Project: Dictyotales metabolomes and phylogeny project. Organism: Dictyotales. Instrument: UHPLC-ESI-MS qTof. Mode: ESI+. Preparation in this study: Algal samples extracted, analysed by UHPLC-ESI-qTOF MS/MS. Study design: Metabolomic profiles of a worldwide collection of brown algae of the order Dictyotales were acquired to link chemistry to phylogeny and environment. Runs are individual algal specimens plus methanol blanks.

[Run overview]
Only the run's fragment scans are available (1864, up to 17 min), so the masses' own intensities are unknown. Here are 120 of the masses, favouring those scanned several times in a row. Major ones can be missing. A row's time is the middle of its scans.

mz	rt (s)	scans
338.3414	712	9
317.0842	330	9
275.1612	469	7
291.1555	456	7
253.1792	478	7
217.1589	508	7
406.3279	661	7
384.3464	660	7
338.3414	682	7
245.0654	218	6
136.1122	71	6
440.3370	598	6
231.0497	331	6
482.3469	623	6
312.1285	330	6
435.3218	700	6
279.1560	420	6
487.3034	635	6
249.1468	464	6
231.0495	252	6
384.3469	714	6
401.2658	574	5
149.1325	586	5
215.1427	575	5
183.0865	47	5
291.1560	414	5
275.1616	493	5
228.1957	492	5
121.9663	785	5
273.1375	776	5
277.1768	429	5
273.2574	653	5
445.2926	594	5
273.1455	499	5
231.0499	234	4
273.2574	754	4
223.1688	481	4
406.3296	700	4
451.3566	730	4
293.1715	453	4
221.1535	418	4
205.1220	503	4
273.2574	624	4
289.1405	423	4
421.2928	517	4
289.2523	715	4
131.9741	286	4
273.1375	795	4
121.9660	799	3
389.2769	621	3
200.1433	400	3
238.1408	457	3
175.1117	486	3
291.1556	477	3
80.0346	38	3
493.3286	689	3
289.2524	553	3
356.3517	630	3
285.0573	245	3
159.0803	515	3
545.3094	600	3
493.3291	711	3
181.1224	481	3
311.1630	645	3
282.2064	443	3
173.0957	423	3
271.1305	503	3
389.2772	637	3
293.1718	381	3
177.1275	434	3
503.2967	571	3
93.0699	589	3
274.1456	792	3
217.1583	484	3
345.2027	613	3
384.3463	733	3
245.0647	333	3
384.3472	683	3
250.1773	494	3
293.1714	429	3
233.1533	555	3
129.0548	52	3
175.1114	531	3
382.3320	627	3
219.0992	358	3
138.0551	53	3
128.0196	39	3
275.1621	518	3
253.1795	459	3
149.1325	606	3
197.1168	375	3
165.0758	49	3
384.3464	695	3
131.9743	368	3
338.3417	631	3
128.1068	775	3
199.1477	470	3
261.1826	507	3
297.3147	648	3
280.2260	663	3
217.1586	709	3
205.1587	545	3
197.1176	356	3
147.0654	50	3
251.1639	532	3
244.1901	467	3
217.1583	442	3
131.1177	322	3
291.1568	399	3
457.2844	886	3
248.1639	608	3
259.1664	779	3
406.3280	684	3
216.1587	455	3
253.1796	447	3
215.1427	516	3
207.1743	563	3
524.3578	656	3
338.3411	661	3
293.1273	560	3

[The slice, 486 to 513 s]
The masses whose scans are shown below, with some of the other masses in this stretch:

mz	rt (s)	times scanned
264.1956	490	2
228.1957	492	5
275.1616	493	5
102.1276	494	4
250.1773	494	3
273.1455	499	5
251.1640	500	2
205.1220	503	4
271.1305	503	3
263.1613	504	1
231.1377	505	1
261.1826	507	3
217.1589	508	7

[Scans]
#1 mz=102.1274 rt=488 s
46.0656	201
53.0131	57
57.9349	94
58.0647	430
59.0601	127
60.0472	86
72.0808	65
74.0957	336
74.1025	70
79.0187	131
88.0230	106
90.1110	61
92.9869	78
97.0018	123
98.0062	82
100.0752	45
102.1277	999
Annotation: Tentatively Triethylamine, CCN(CC)CC (C6H15N, [M+H]+).

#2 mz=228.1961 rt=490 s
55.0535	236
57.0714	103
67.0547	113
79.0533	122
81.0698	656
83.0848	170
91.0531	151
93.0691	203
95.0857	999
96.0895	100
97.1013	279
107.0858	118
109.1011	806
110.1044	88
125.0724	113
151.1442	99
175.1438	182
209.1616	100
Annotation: Best ion formula, uncertain: C13H26NO2+. This scan alone may not settle the call.
Peak formulas, by exact mass: 55.0535 = C4H7+; 67.0547 = C5H7+; 79.0533 = C6H7+; 81.0698 = C6H9+; 83.0848 = C6H11+; 93.0691 = C7H9+; 95.0857 = C7H11+; 97.1013 = C7H13+; 107.0858 = C8H11+; 109.1011 = C8H13+

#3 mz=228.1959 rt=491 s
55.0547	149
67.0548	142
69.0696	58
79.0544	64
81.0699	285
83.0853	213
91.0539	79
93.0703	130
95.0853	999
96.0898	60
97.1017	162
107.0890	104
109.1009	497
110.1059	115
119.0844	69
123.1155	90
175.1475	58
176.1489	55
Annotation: Composition C13H26NO2+; not identified further.
Peak formulas, by exact mass: 55.0547 = C4H7+; 67.0548 = C5H7+; 69.0696 = C5H9+; 79.0544 = C6H7+; 81.0699 = C6H9+; 83.0853 = C6H11+; 91.0539 = C7H7+; 93.0703 = C7H9+; 95.0853 = C7H11+; 97.1017 = C7H13+; 109.1009 = C8H13+; 119.0844 = C9H11+; 175.1475 = C13H19+

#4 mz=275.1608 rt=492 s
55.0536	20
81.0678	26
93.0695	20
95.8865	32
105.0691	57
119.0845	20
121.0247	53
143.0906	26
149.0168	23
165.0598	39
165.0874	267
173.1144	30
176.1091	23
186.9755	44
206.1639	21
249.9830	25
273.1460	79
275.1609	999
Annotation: Best ion formula, uncertain: C15H24NaO3+. This scan alone may not settle the call.
Peak formulas, by exact mass: 55.0536 = C4H7+; 93.0695 = C7H9+; 105.0691 = C8H9+; 119.0845 = C9H11+; 165.0874 = C8H14NaO2+; 275.1609 = C15H24NaO3+ precursor

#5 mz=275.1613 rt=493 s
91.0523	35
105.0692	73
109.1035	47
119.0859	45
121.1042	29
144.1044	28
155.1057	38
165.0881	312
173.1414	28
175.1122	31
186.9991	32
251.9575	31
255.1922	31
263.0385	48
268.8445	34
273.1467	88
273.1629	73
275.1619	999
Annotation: Best ion formula, uncertain: C15H24NaO3+.
Peak formulas, by exact mass: 105.0692 = C8H9+; 119.0859 = C9H11+; 155.1057 = C9H15O2+; 165.0881 = C8H14NaO2+; 175.1122 = C12H15O+; 275.1619 = C15H24NaO3+ precursor

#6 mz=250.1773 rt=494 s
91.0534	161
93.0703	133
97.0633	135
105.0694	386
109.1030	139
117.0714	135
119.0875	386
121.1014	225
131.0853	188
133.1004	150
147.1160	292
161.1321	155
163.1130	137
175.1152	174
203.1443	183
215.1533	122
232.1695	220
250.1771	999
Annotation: Composition C13H25NNaO2+; not identified further. This ion alone may not settle the call.

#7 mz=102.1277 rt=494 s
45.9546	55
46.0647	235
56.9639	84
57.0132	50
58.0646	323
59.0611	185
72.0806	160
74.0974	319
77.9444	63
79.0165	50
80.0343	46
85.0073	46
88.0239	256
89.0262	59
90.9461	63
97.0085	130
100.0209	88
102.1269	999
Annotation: Composition C6H16N+; not identified further. This scan alone may not settle the call.

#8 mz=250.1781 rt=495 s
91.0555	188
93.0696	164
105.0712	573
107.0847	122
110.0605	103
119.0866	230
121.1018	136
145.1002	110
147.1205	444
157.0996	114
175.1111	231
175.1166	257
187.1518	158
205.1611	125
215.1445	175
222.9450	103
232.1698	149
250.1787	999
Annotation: Best ion formula, uncertain: C13H25NNaO2+. This ion alone may not settle the call.

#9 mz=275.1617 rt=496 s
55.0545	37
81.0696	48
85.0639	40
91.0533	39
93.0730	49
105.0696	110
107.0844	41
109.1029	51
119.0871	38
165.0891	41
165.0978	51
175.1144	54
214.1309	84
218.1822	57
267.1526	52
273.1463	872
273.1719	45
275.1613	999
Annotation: Best ion formula, uncertain: C15H24NaO3+. This scan alone may not settle the call.

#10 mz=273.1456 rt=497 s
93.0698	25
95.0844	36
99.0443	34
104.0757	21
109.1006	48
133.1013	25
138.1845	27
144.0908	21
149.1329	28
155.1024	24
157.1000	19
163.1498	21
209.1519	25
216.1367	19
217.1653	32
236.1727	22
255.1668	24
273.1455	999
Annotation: Best ion formula, uncertain: C15H22NaO3+.

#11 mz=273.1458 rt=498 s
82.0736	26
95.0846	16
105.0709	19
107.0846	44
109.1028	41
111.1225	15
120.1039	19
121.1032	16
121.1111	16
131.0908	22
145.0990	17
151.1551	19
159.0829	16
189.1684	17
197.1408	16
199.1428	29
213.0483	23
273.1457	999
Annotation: Composition C15H22NaO3+; not identified further. This ion alone may not settle the call.

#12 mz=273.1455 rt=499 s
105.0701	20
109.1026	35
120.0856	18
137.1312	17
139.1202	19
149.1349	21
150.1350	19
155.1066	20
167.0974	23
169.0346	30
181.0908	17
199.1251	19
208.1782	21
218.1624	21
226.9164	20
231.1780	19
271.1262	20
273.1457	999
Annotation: Composition C15H22NaO3+; not identified further. This ion alone may not settle the call.

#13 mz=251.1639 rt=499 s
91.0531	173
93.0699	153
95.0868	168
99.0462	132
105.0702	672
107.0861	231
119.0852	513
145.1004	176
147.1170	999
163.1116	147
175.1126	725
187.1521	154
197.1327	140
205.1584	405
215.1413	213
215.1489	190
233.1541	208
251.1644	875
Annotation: C15H23O3+; most likely C15H22O3 as [M+H]+. No structure assigned.
Peak formulas, by exact mass: 93.0699 = C7H9+; 105.0702 = C8H9+; 107.0861 = C8H11+; 119.0852 = C9H11+; 145.1004 = C11H13+; 147.1170 = C11H15+; 163.1116 = C11H15O+; 197.1327 = C15H17+; 205.1584 = C14H21O+; 233.1541 = C15H21O2+; 251.1644 = C15H23O3+ precursor

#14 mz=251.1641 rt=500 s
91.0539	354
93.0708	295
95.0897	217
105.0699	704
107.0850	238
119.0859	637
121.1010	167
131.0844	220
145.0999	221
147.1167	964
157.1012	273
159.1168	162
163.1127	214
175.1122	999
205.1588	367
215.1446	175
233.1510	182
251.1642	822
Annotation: C15H23O3+; most likely C15H22O3 as [M+H]+. No structure assigned.
Peak formulas, by exact mass: 91.0539 = C7H7+; 105.0699 = C8H9+; 107.0850 = C8H11+; 119.0859 = C9H11+; 121.1010 = C9H13+; 147.1167 = C11H15+; 157.1012 = C12H13+; 159.1168 = C12H15+; 175.1122 = C12H15O+; 205.1588 = C14H21O+; 251.1642 = C15H23O3+ precursor

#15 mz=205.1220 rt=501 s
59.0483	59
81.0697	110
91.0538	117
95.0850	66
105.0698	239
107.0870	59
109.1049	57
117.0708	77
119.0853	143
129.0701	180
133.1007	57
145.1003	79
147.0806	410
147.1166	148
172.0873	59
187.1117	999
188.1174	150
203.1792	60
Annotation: Composition C13H17O2+; not identified further.
Peak formulas, by exact mass: 59.0483 = C3H7O+; 81.0697 = C6H9+; 91.0538 = C7H7+; 95.0850 = C7H11+; 105.0698 = C8H9+; 119.0853 = C9H11+; 129.0701 = C10H9+; 133.1007 = C10H13+; 145.1003 = C11H13+; 147.0806 = C10H11O+; 147.1166 = C11H15+; 187.1117 = C13H15O+

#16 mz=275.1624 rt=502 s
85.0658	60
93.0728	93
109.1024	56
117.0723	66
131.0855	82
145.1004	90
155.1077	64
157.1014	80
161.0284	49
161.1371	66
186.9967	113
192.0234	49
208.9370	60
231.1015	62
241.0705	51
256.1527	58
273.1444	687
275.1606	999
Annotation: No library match. No confident formula. Small ions: 157.1014 C12H13+, 131.0855 C10H11+.

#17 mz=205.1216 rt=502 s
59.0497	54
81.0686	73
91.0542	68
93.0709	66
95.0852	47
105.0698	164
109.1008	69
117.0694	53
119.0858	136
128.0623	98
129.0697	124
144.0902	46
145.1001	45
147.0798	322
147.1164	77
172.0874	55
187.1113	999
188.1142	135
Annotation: Composition C13H17O2+; not identified further.
Peak formulas, by exact mass: 59.0497 = C3H7O+; 91.0542 = C7H7+; 95.0852 = C7H11+; 105.0698 = C8H9+; 109.1008 = C8H13+; 117.0694 = C9H9+; 119.0858 = C9H11+; 129.0697 = C10H9+; 145.1001 = C11H13+; 147.0798 = C10H11O+; 147.1164 = C11H15+; 187.1113 = C13H15O+

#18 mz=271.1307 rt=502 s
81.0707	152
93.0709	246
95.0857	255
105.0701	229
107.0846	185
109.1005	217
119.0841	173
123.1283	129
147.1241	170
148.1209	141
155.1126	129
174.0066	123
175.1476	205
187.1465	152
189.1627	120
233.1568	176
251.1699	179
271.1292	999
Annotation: Best ion formula, uncertain: C15H20NaO3+. This scan alone may not settle the call.

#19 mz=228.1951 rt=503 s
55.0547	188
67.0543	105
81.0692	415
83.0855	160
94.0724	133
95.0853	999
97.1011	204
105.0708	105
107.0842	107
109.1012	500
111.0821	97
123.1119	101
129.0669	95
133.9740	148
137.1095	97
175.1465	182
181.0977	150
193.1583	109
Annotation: Composition C13H26NO2+; not identified further.
Peak formulas, by exact mass: 55.0547 = C4H7+; 67.0543 = C5H7+; 81.0692 = C6H9+; 83.0855 = C6H11+; 95.0853 = C7H11+; 97.1011 = C7H13+; 109.1012 = C8H13+; 193.1583 = C13H21O+

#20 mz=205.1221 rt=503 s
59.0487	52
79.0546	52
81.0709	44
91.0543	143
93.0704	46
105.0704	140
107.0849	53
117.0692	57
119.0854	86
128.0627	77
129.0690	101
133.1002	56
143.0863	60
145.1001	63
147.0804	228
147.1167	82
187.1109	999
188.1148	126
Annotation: C13H17O2+; most likely C13H16O2 as [M+H]+. No structure assigned.
Peak formulas, by exact mass: 59.0487 = C3H7O+; 79.0546 = C6H7+; 91.0543 = C7H7+; 93.0704 = C7H9+; 105.0704 = C8H9+; 107.0849 = C8H11+; 117.0692 = C9H9+; 119.0854 = C9H11+; 129.0690 = C10H9+; 133.1002 = C10H13+; 143.0863 = C11H11+; 145.1001 = C11H13+; 147.0804 = C10H11O+; 147.1167 = C11H15+; 187.1109 = C13H15O+

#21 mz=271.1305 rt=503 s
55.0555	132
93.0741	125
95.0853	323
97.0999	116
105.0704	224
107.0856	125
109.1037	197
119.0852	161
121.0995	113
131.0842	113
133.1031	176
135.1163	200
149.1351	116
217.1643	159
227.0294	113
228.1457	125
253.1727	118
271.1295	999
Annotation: Best ion formula, uncertain: C15H20NaO3+. This scan alone may not settle the call.

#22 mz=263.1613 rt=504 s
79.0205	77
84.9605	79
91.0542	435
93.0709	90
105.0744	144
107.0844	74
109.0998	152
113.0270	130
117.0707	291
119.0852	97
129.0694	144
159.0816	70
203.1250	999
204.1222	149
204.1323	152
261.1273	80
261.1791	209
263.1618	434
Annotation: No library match. No confident formula.

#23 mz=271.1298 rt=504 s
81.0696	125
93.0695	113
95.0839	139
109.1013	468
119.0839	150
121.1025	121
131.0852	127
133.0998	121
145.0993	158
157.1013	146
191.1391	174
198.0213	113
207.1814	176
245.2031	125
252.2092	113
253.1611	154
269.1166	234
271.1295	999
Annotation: Best ion formula, uncertain: C15H20NaO3+.

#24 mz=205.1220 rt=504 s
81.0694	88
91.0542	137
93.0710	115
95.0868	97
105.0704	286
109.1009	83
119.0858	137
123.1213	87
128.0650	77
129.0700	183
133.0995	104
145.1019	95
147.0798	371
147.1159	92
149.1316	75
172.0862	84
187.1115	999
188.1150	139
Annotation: C13H17O2+; most likely C13H16O2 as [M+H]+. No structure assigned.
Peak formulas, by exact mass: 81.0694 = C6H9+; 91.0542 = C7H7+; 105.0704 = C8H9+; 109.1009 = C8H13+; 119.0858 = C9H11+; 129.0700 = C10H9+; 145.1019 = C11H13+; 147.0798 = C10H11O+; 147.1159 = C11H15+; 149.1316 = C11H17+; 187.1115 = C13H15O+

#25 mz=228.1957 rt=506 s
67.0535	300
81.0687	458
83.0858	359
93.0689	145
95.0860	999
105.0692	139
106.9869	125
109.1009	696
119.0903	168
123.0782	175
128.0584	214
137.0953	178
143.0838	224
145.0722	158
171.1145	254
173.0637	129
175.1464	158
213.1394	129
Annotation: Best ion formula, uncertain: C13H26NO2+.

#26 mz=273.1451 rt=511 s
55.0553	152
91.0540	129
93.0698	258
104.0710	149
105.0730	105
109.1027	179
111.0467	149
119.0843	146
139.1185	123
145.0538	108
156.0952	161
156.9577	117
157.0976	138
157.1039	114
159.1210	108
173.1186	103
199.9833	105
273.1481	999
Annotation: Appears at about the same time as scan 13, and the two masses fit one molecule, C15H22O3, as [M+H]+ there and [M+Na]+ here. Without that clue: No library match. No confident formula. Small ions: 104.0710 C4H10NO2+, 93.0698 C7H9+, 91.0540 C7H7+. Commonly read as 91.0540 (benzyl or tropylium), though other structures fit.

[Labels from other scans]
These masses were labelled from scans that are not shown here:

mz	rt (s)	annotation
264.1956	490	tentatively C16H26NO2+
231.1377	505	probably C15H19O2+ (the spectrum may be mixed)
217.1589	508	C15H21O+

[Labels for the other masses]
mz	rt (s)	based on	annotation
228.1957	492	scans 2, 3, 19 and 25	tentatively C13H26NO2+
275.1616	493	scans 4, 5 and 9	tentatively C15H24NaO3+
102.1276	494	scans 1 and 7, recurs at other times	tentatively Triethylamine, C6H15N [M+H]+, usually a lab contaminant (perhaps background, or a peak's tail)
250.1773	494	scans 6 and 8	probably C13H25NNaO2+
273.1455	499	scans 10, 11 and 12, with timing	probably [M+Na]+ of the molecule that gives 251.1640 (C15H22O3)
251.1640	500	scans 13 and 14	probably C15H22O3 [M+H]+
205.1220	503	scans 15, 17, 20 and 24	probably C13H16O2 [M+H]+
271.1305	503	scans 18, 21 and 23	tentatively C15H20NaO3+
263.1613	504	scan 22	unassigned
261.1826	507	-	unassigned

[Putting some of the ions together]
- At 500 s, 2 masses probably come from one molecule, C15H22O3: 251.1640 [M+H]+ and 273.1455 [M+Na]+.